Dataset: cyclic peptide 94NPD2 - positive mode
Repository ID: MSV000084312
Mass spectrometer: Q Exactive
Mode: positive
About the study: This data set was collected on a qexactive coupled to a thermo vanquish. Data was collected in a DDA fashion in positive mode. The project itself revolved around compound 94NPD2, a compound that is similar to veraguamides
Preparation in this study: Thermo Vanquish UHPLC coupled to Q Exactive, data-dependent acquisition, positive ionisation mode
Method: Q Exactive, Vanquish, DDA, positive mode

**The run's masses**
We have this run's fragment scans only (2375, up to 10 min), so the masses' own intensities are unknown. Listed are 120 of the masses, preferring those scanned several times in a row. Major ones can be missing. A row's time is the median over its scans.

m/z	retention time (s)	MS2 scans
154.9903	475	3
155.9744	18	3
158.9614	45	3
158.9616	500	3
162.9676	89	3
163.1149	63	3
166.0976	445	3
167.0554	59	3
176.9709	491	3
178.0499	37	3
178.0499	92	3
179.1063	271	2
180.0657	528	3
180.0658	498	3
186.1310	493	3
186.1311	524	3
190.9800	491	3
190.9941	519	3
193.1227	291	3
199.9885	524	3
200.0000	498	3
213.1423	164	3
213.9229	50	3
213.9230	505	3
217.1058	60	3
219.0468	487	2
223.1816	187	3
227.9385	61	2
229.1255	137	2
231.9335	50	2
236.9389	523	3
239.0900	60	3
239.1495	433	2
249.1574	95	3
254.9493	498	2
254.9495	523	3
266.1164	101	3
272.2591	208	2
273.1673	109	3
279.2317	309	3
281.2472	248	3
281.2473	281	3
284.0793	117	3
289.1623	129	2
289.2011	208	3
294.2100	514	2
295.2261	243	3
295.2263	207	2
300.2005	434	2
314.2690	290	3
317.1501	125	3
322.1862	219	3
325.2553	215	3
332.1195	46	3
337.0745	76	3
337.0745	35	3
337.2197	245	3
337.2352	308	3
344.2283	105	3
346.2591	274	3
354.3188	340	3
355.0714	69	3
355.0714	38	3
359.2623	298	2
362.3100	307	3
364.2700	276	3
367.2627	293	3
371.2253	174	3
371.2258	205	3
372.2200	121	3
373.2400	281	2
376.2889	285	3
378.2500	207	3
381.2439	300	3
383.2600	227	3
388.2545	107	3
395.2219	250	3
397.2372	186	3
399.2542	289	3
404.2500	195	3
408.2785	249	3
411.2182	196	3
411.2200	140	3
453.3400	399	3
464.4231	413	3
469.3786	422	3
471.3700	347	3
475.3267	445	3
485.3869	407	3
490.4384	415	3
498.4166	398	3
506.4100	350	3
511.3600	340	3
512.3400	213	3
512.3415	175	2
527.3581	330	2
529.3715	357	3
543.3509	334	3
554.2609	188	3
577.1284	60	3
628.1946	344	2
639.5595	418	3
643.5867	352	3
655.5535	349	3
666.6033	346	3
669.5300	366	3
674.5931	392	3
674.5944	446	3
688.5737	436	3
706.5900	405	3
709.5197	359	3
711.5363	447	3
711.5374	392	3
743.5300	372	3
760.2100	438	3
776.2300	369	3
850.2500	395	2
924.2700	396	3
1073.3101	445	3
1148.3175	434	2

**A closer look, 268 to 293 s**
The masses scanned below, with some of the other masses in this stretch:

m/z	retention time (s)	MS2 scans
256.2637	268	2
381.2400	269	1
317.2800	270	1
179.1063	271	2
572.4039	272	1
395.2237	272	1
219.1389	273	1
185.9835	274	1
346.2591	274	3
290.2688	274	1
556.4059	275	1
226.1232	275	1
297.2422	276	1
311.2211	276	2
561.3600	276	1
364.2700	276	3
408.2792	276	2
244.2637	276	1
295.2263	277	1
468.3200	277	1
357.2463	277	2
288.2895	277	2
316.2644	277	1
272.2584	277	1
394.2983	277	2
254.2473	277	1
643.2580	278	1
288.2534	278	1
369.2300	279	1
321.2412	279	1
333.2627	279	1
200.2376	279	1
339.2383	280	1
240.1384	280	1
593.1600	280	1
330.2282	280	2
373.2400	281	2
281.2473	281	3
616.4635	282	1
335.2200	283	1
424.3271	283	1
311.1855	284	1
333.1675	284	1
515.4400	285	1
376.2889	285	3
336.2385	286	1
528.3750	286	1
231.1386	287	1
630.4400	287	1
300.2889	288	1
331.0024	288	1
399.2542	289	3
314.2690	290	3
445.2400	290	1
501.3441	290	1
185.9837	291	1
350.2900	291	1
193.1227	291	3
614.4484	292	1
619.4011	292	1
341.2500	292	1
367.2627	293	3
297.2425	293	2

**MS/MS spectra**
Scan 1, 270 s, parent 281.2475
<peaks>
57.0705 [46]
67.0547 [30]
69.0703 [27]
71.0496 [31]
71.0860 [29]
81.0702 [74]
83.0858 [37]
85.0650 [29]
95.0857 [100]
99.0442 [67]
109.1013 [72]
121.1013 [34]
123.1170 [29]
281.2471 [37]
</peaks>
Composition C18H33O2+; not identified further.
Peak formulas, by exact mass:
57.0705 C4H9+
67.0547 C5H7+
69.0703 C5H9+
71.0496 C4H7O+
71.0860 C5H11+
81.0702 C6H9+
83.0858 C6H11+
85.0650 C5H9O+
95.0857 C7H11+
99.0442 C5H7O2+
109.1013 C8H13+
121.1013 C9H13+
123.1170 C9H15+
281.2471 C18H33O2+ (precursor)
Chance of each structure for C18H32O2 [M+H]+:
6% octadec-9-ene-2,5-dione, CCCCCCCCC=CCCCC(=O)CCC(C)=O
94% other

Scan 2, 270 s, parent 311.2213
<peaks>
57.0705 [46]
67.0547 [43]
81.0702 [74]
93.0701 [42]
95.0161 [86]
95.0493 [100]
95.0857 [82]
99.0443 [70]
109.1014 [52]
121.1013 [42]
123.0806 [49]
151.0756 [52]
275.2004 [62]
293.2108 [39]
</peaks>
Composition C18H31O4+; not identified further.
Peak formulas, by exact mass:
57.0705 C4H9+
67.0547 C5H7+
81.0702 C6H9+
93.0701 C7H9+
95.0493 C6H7O+
95.0857 C7H11+
99.0443 C5H7O2+
109.1014 C8H13+
121.1013 C9H13+
123.0806 C8H11O+
151.0756 C9H11O2+
275.2004 C18H27O2+ (loss of 2 H2O)
293.2108 C18H29O3+ (loss of H2O)
Chance of each structure for C18H30O4 [M+H]+:
24% Sterebin A, CC(=O)C=CC1C(C)(O)C(O)C(O)C2C(C)(C)CCCC21C
76% other

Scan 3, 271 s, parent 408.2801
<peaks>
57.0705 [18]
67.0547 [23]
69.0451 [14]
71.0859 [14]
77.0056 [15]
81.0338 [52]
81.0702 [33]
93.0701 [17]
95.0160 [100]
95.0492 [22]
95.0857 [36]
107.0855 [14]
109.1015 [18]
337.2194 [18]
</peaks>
By mass alone: 109.1015 C8H13+, 107.0855 C8H11+, 95.0857 C7H11+, 93.0701 C7H9+, 81.0702 C6H9+, 81.0338 C5H5O+, 71.0859 C5H11+, 69.0451 C3H5N2+, 67.0547 C5H7+, 57.0705 C4H9+. Formula candidates: C20H42NO5S+ 0.08.

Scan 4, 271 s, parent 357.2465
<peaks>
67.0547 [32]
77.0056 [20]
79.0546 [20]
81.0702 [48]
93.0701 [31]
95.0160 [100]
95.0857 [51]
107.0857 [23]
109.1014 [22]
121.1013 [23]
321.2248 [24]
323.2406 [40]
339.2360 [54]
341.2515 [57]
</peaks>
Losses from the precursor: H2O to 339.2360, 2 H2O to 321.2248. Formula candidates: C20H37O3S+ 0.72. Assuming C20H37O3S+: fragments: 339.2360 C20H35O2S+, 321.2248 C20H33OS+, 121.1013 C9H13+, 109.1014 C8H13+, 107.0857 C8H11+, 95.0857 C7H11+, 95.0160 C2H7O2S+, 93.0701 C7H9+, 81.0702 C6H9+, 79.0546 C6H7+, 77.0056 C2H5OS+, 67.0547 C5H7+.

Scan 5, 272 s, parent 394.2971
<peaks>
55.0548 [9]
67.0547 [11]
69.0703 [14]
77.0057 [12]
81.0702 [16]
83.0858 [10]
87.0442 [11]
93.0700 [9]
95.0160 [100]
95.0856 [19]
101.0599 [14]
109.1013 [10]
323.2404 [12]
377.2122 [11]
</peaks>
By mass alone: 109.1013 C8H13+, 95.0856 C7H11+, 93.0700 C7H9+, 87.0442 C4H7O2+, 83.0858 C6H11+, 81.0702 C6H9+, 69.0703 C5H9+, 67.0547 C5H7+, 55.0548 C4H7+.

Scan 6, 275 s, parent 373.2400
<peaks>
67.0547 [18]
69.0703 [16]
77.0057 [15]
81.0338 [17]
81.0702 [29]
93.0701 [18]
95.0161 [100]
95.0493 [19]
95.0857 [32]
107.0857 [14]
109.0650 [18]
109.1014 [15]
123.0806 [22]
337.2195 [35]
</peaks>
Losses from the precursor: 2 H2O to 337.2195. By mass alone: 109.1014 C8H13+, 107.0857 C8H11+, 95.0857 C7H11+, 93.0701 C7H9+, 81.0702 C6H9+, 81.0338 C5H5O+, 69.0703 C5H9+, 67.0547 C5H7+. Formula candidates: C20H37O4S+ 0.33.

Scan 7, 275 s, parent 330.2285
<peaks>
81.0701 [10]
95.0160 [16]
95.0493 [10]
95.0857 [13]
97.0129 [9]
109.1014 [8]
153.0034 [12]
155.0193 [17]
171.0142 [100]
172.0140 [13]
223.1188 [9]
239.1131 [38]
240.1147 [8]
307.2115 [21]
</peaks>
Best ion formula, uncertain: C17H32NO5+. Much of the strong signal is not assigned to this ion.

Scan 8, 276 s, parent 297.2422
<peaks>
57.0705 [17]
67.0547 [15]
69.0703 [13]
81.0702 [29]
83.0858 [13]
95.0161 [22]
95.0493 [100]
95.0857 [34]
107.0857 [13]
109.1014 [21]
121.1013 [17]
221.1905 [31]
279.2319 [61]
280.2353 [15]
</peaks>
Composition C18H33O3+; not identified further.
Peak formulas, by exact mass:
57.0705 C4H9+
67.0547 C5H7+
69.0703 C5H9+
81.0702 C6H9+
83.0858 C6H11+
95.0493 C6H7O+
95.0857 C7H11+
107.0857 C8H11+
109.1014 C8H13+
121.1013 C9H13+
221.1905 C15H25O+ (loss of C3H8O2)
279.2319 C18H31O2+ (loss of H2O)
Chance of each structure for C18H32O3 [M+H]+:
10% CCCCCCCCCCC(=O)CCC(=O)CCC(C)=O (in silico)
3% octadecane-3,6,9-trione, CCCCCCCCCC(=O)CCC(=O)CCC(=O)CC
87% other

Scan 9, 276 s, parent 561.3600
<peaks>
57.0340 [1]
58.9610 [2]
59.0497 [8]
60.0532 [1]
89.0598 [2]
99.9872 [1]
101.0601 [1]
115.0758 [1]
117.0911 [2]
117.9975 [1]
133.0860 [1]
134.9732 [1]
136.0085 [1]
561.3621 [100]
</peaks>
C27H54NaO10+; most likely C27H54O10 as [M+Na]+. No structure assigned. This ion alone may not settle the call.
Peak formulas, by exact mass:
57.0340 C3H5O+
59.0497 C3H7O+
89.0598 C4H9O2+
101.0601 C5H9O2+
115.0758 C6H11O2+
117.0911 C6H13O2+
133.0860 C6H13O3+
561.3621 C27H54NaO10+ (precursor)

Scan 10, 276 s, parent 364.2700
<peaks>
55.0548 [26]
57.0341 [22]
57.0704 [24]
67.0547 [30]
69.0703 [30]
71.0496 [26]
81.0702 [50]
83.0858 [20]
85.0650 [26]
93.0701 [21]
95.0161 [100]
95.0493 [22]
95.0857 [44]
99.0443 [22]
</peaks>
C18H38NO6+; most likely C18H34O6 as [M+NH4]+. No structure assigned.
Peak formulas, by exact mass:
55.0548 C4H7+
57.0341 C3H5O+
57.0704 C4H9+
67.0547 C5H7+
69.0703 C5H9+
71.0496 C4H7O+
81.0702 C6H9+
83.0858 C6H11+
85.0650 C5H9O+
93.0701 C7H9+
95.0493 C6H7O+
95.0857 C7H11+
99.0443 C5H7O2+

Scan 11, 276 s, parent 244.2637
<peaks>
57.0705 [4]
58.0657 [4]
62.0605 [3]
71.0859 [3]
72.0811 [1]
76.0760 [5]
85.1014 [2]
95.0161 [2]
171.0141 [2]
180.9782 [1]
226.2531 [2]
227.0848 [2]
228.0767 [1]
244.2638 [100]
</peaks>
C15H34NO+; most likely C15H33NO as [M+H]+. No structure assigned.
Peak formulas, by exact mass:
57.0705 C4H9+
58.0657 C3H8N+
62.0605 C2H8NO+
71.0859 C5H11+
72.0811 C4H10N+
76.0760 C3H10NO+
85.1014 C6H13+
226.2531 C15H32N+ (loss of H2O)
244.2638 C15H34NO+ (precursor)

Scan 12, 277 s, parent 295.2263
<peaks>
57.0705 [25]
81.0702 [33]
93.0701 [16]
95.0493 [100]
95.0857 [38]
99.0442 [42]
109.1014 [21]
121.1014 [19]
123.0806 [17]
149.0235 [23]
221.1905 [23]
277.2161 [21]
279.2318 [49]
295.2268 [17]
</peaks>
Composition C18H31O3+; not identified further.
Peak formulas, by exact mass:
57.0705 C4H9+
81.0702 C6H9+
93.0701 C7H9+
95.0493 C6H7O+
95.0857 C7H11+
99.0442 C5H7O2+
109.1014 C8H13+
121.1014 C9H13+
123.0806 C8H11O+
221.1905 C15H25O+ (loss of C3H6O2)
277.2161 C18H29O2+ (loss of H2O)
295.2268 C18H31O3+ (precursor)

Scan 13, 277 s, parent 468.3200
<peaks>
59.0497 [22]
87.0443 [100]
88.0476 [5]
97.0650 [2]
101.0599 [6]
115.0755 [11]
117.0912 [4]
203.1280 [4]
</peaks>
C22H46NO9+; most likely C22H42O9 as [M+NH4]+. No structure assigned.
Peak formulas, by exact mass:
59.0497 C3H7O+
87.0443 C4H7O2+
101.0599 C5H9O2+
115.0755 C6H11O2+
117.0912 C6H13O2+

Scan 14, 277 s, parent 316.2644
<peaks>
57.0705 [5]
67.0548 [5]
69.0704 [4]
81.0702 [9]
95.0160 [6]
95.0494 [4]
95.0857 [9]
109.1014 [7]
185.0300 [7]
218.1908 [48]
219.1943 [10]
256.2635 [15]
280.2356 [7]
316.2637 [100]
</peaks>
By mass alone: 109.1014 C8H13+, 95.0857 C7H11+, 81.0702 C6H9+, 69.0704 C5H9+, 67.0548 C5H7+, 57.0705 C4H9+. Formula candidates: C21H34NO+ 0.44.

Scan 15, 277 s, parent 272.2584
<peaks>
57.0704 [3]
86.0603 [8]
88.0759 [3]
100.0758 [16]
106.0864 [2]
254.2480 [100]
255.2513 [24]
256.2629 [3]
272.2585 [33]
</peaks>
C16H34NO2+; most likely C16H33NO2 as [M+H]+. No structure assigned.
Peak formulas, by exact mass:
86.0603 C4H8NO+
100.0758 C5H10NO+
254.2480 C16H32NO+ (loss of H2O)
272.2585 C16H34NO2+ (precursor)
Chance of each structure for C16H33NO2 [M+H]+:
11% CCCCCCCCCCCCN1CCOC(O)C1 (in silico)
89% other

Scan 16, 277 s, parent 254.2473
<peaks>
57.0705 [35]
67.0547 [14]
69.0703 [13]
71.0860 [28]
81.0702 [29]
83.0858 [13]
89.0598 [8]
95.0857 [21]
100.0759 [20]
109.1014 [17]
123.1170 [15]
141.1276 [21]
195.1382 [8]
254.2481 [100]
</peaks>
Best ion formula, uncertain: C16H32NO+. This ion alone may not settle the call.
Peak formulas, by exact mass:
57.0705 C4H9+
67.0547 C5H7+
69.0703 C5H9+
71.0860 C5H11+
81.0702 C6H9+
83.0858 C6H11+
95.0857 C7H11+
100.0759 C5H10NO+
109.1014 C8H13+
123.1170 C9H15+
141.1276 C9H17O+
254.2481 C16H32NO+ (precursor)

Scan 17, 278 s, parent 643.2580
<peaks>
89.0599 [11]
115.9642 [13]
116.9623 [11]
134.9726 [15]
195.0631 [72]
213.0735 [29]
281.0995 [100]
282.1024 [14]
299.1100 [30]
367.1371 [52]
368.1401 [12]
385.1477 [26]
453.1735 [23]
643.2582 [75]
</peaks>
[M+Na]+ of C28H44O15, probably CC(O)CC(=O)OC(C)CC(=O)OC(C)CC(=O)OC(C)CC(=O)OC(C)CC(=O)OC(C)CC(=O)OC(C)CC(=O)O.
Peak formulas, by exact mass:
89.0599 C4H9O2+
195.0631 C8H12NaO4+
213.0735 C8H14NaO5+
281.0995 C12H18NaO6+
299.1100 C12H20NaO7+
643.2582 C28H44NaO15+ (precursor)
Chance of each structure for C28H44O15 [M+Na]+:
78% CC(O)CC(=O)OC(C)CC(=O)OC(C)CC(=O)OC(C)CC(=O)OC(C)CC(=O)OC(C)CC(=O)OC(C)CC(=O)O
22% other

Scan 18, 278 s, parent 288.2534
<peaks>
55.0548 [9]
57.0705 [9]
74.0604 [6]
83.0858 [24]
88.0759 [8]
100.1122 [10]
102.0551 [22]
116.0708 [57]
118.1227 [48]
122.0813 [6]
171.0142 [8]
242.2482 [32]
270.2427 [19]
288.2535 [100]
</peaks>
Composition C16H34NO3+; not identified further.
Peak formulas, by exact mass:
55.0548 C4H7+
57.0705 C4H9+
74.0604 C3H8NO+
83.0858 C6H11+
88.0759 C4H10NO+
100.1122 C6H14N+
102.0551 C4H8NO2+
116.0708 C5H10NO2+
118.1227 C6H16NO+
122.0813 C4H12NO3+
242.2482 C15H32NO+ (loss of CH2O2)
270.2427 C16H32NO2+ (loss of H2O)
288.2535 C16H34NO3+ (precursor)

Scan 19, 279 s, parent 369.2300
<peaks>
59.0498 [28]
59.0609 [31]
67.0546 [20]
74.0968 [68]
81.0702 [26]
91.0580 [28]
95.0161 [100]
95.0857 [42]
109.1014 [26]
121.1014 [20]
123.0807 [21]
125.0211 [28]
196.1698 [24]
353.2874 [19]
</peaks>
By mass alone: 123.0807 C8H11O+, 121.1014 C9H13+, 109.1014 C8H13+, 95.0857 C7H11+, 81.0702 C6H9+, 74.0968 C4H12N+, 67.0546 C5H7+, 59.0609 C2H7N2+, 59.0498 C3H7O+.

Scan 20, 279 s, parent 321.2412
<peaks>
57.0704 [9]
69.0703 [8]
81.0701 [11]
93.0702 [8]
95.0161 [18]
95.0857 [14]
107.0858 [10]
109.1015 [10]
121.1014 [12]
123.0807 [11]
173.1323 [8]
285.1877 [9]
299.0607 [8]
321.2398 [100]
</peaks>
By mass alone: 173.1323 C13H17+, 121.1014 C9H13+, 109.1015 C8H13+, 107.0858 C8H11+, 95.0857 C7H11+, 93.0702 C7H9+, 81.0701 C6H9+, 69.0703 C5H9+, 57.0704 C4H9+.

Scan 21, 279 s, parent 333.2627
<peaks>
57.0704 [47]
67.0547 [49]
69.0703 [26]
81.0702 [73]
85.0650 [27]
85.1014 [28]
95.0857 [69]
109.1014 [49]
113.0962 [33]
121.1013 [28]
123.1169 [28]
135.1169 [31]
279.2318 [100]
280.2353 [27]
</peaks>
C18H37O5+; most likely C18H36O5 as [M+H]+. No structure assigned. Likely class: Fatty Acyls.
Peak formulas, by exact mass:
57.0704 C4H9+
67.0547 C5H7+
69.0703 C5H9+
81.0702 C6H9+
85.0650 C5H9O+
85.1014 C6H13+
95.0857 C7H11+
109.1014 C8H13+
113.0962 C7H13O+
121.1013 C9H13+
123.1169 C9H15+
135.1169 C10H15+
279.2318 C18H31O2+ (loss of 3 H2O)
Chance of each structure for C18H36O5 [M+H]+:
5% CCCCCC(O)C(O)CC(O)CCCCCCCCC(=O)O (in silico)
4% 9,10,13-trihydroxystearic acid, CCCCCC(O)CCC(O)C(O)CCCCCCCC(=O)O
3% 9,12,13-trihydroxyoctadecanoic acid, CCCCCC(O)C(O)CCC(O)CCCCCCCC(=O)O (in silico)
88% other

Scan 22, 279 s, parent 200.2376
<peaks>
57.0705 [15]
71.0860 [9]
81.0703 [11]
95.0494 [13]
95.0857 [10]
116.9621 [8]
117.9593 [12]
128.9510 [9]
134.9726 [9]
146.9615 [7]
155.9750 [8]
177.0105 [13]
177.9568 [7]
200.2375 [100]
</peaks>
Best ion formula, uncertain: C13H30N+.

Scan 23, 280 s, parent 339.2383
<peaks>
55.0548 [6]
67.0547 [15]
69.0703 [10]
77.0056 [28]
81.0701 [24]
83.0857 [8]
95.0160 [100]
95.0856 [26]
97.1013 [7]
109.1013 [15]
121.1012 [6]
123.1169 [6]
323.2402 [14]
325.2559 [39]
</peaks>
By mass alone: 123.1169 C9H15+, 121.1012 C9H13+, 109.1013 C8H13+, 97.1013 C7H13+, 95.0856 C7H11+, 83.0857 C6H11+, 81.0701 C6H9+, 69.0703 C5H9+, 67.0547 C5H7+, 55.0548 C4H7+.

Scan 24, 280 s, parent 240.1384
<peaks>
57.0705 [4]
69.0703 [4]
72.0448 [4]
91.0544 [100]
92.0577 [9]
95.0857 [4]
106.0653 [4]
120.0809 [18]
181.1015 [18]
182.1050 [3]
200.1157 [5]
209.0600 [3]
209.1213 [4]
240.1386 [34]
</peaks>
C16H18NO+; most likely C16H17NO as [M+H]+. No structure assigned.
Peak formulas, by exact mass:
57.0705 C4H9+
91.0544 C7H7+
120.0809 C8H10N+
181.1015 C14H13+ (loss of C2H5NO)
240.1386 C16H18NO+ (precursor)
Chance of each structure for C16H17NO [M+H]+:
46% N,N-dibenzylacetamide, CC(=O)N(Cc1ccccc1)Cc1ccccc1
54% other

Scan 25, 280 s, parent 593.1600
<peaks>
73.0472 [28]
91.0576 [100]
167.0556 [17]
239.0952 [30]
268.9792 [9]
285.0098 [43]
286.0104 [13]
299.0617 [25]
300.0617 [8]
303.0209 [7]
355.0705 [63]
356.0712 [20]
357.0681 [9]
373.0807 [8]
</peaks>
Likely siloxane background ion.

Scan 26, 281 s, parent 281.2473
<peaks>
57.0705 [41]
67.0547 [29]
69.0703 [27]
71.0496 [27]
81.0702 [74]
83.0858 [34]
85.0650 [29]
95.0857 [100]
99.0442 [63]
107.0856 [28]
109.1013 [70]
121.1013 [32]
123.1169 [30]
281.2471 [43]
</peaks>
Composition C18H33O2+; not identified further.
Peak formulas, by exact mass:
57.0705 C4H9+
67.0547 C5H7+
69.0703 C5H9+
71.0496 C4H7O+
81.0702 C6H9+
83.0858 C6H11+
85.0650 C5H9O+
95.0857 C7H11+
99.0442 C5H7O2+
107.0856 C8H11+
109.1013 C8H13+
121.1013 C9H13+
123.1169 C9H15+
281.2471 C18H33O2+ (precursor)

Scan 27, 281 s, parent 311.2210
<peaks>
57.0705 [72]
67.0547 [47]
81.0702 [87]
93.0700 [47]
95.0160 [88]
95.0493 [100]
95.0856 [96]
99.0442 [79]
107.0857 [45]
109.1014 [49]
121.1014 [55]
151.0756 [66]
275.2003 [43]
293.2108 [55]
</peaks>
Composition C18H31O4+; not identified further.
Peak formulas, by exact mass:
57.0705 C4H9+
67.0547 C5H7+
81.0702 C6H9+
93.0700 C7H9+
95.0493 C6H7O+
95.0856 C7H11+
99.0442 C5H7O2+
107.0857 C8H11+
109.1014 C8H13+
121.1014 C9H13+
151.0756 C9H11O2+
275.2003 C18H27O2+ (loss of 2 H2O)
293.2108 C18H29O3+ (loss of H2O)
Chance of each structure for C18H30O4 [M+H]+:
24% Sterebin A, CC(=O)C=CC1C(C)(O)C(O)C(O)C2C(C)(C)CCCC21C
76% other

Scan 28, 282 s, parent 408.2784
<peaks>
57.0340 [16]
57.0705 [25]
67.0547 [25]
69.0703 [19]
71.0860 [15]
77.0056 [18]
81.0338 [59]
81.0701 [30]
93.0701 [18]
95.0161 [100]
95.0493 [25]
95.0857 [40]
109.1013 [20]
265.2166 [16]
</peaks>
Formula candidates: C20H42NO5S+ 0.56. Assuming C20H42NO5S+: fragment formulas: 265.2166 C17H29O2+, 109.1013 C8H13+, 95.0857 C7H11+, 95.0493 C6H7O+, 95.0161 C2H7O2S+, 93.0701 C7H9+, 81.0701 C6H9+, 81.0338 C5H5O+, 77.0056 C2H5OS+, 71.0860 C5H11+, 69.0703 C5H9+, 67.0547 C5H7+, 57.0705 C4H9+, 57.0340 C3H5O+.

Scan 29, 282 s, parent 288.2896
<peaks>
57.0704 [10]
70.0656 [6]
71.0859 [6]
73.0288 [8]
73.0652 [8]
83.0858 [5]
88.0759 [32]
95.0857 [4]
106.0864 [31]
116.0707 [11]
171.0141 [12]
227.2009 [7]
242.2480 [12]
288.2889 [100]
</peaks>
Composition C17H38NO2+; not identified further.
Peak formulas, by exact mass:
57.0704 C4H9+
71.0859 C5H11+
73.0288 C3H5O2+
73.0652 C4H9O+
83.0858 C6H11+
95.0857 C7H11+
242.2480 C15H32NO+ (loss of C2H6O)
288.2889 C17H38NO2+ (precursor)

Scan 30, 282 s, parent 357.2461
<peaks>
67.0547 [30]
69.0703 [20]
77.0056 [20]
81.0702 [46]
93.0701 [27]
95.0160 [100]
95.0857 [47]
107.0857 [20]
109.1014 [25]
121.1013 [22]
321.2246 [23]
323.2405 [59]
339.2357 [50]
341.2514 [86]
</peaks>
Losses from the precursor: H2O to 339.2357, 2 H2O to 321.2246. Formula candidates: C20H37O3S+ 0.72. Assuming C20H37O3S+: assigned product ions: 339.2357 C20H35O2S+, 321.2246 C20H33OS+, 121.1013 C9H13+, 109.1014 C8H13+, 107.0857 C8H11+, 95.0857 C7H11+, 95.0160 C2H7O2S+, 93.0701 C7H9+, 81.0702 C6H9+, 77.0056 C2H5OS+, 69.0703 C5H9+, 67.0547 C5H7+.

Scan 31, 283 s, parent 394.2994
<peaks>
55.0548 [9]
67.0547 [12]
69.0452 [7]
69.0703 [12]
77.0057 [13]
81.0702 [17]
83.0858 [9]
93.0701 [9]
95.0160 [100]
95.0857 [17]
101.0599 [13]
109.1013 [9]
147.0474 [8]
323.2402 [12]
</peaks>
By mass alone: 109.1013 C8H13+, 95.0857 C7H11+, 93.0701 C7H9+, 83.0858 C6H11+, 81.0702 C6H9+, 69.0703 C5H9+, 69.0452 C3H5N2+, 67.0547 C5H7+, 55.0548 C4H7+. Formula candidates: C20H44NO4S+ 0.19.

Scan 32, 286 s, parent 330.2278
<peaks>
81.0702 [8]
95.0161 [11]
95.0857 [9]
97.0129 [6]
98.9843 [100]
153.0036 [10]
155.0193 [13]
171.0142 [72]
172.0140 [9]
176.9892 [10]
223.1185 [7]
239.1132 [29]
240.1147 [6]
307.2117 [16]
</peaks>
Best ion formula, uncertain: C17H32NO5+. Much of the strong signal is not assigned to this ion.

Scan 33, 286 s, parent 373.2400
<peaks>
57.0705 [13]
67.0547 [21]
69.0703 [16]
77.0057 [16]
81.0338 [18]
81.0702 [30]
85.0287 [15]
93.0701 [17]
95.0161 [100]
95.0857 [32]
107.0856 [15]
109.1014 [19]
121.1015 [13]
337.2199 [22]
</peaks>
Losses from the precursor: 2 H2O to 337.2199. By mass alone: 121.1015 C9H13+, 109.1014 C8H13+, 107.0856 C8H11+, 95.0857 C7H11+, 93.0701 C7H9+, 85.0287 C4H5O2+, 81.0702 C6H9+, 81.0338 C5H5O+, 69.0703 C5H9+, 67.0547 C5H7+, 57.0705 C4H9+. Formula candidates: C20H37O4S+ 0.15.

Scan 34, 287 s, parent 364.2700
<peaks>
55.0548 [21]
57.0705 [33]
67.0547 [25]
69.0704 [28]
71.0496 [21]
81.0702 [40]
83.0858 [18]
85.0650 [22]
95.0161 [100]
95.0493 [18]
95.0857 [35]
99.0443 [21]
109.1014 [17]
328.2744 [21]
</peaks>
C18H38NO6+; most likely C18H34O6 as [M+NH4]+. No structure assigned.
Peak formulas, by exact mass:
55.0548 C4H7+
57.0705 C4H9+
67.0547 C5H7+
69.0704 C5H9+
71.0496 C4H7O+
81.0702 C6H9+
83.0858 C6H11+
85.0650 C5H9O+
95.0493 C6H7O+
95.0857 C7H11+
99.0443 C5H7O2+
109.1014 C8H13+

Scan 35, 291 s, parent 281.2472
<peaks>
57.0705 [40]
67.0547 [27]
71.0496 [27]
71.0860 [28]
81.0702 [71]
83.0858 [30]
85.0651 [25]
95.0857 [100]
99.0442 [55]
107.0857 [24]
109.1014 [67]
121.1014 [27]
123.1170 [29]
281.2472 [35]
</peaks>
Composition C18H33O2+; not identified further.
Peak formulas, by exact mass:
57.0705 C4H9+
67.0547 C5H7+
71.0496 C4H7O+
71.0860 C5H11+
81.0702 C6H9+
83.0858 C6H11+
85.0651 C5H9O+
95.0857 C7H11+
99.0442 C5H7O2+
107.0857 C8H11+
109.1014 C8H13+
121.1014 C9H13+
123.1170 C9H15+
281.2472 C18H33O2+ (precursor)
Chance of each structure for C18H32O2 [M+H]+:
6% octadec-9-ene-2,5-dione, CCCCCCCCC=CCCCC(=O)CCC(C)=O
94% other

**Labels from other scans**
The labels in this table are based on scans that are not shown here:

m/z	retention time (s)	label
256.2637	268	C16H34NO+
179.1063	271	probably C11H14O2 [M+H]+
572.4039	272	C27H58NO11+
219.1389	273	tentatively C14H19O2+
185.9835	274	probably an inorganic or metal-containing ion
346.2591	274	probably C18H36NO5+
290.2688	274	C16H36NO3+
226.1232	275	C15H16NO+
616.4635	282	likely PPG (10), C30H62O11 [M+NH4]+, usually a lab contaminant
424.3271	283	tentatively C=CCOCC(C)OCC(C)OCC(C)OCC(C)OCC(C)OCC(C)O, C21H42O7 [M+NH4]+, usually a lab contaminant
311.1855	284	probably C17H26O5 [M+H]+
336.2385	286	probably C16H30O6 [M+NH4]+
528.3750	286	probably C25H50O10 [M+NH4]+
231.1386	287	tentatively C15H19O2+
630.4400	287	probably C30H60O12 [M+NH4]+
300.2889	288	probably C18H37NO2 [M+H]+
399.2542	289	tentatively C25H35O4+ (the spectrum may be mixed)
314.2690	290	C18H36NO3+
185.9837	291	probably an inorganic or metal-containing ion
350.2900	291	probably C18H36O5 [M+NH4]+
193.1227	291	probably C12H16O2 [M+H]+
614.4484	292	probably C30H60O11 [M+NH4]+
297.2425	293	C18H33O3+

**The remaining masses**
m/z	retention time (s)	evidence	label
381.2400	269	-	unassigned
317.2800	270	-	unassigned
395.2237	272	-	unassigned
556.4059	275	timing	probably [M+NH4]+ of the molecule that gives 561.3600 (C27H54O10)
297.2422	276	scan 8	C18H33O3+
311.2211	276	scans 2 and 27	C18H31O4+
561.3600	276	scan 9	probably C27H54O10 [M+Na]+
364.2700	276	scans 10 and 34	probably C18H34O6 [M+NH4]+
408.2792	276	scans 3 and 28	unassigned
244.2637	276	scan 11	probably C15H33NO [M+H]+
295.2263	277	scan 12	C18H31O3+
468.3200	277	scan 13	probably C22H42O9 [M+NH4]+
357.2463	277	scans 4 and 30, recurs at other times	unassigned (perhaps background, or a peak's tail)
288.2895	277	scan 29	C17H38NO2+
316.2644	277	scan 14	unassigned
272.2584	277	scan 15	probably C16H33NO2 [M+H]+
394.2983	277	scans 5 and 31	unassigned
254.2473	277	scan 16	tentatively C16H32NO+
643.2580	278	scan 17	likely CC(O)CC(=O)OC(C)CC(=O)OC(C)CC(=O)OC(C)CC(=O)OC(C)CC(=O)OC(C)CC(=O)OC(C)CC(=O)O, C28H44O15 [M+Na]+, usually a lab contaminant
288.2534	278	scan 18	C16H34NO3+
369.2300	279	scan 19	unassigned
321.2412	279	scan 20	unassigned
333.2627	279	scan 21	probably C18H36O5 [M+H]+
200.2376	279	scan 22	tentatively C13H30N+
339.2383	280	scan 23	unassigned
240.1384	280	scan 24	probably C16H17NO [M+H]+
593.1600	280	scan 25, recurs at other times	probably a siloxane background ion (perhaps background, or a peak's tail)
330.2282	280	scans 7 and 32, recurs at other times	tentatively C17H32NO5+ (the spectrum may be mixed) (perhaps background, or a peak's tail)
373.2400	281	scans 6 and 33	unassigned
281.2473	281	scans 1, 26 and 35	C18H33O2+
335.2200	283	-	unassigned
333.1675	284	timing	probably [M+Na]+ of the molecule that gives 311.1855 (C17H26O5)
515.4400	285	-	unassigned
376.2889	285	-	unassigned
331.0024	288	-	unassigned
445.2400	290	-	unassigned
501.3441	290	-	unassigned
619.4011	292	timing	probably [M+Na]+ of the molecule that gives 614.4484 (C30H60O11)
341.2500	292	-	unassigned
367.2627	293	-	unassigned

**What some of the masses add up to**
- At 276 s, 2 masses probably come from one molecule, C27H54O10: 561.3600 [M+Na]+ and 556.4059 [M+NH4]+.
- At 284 s, 2 masses probably come from one molecule, C17H26O5: 311.1855 [M+H]+ and 333.1675 [M+Na]+.
- At 292 s, 2 masses probably come from one molecule, C30H60O11: 614.4484 [M+NH4]+ and 619.4011 [M+Na]+.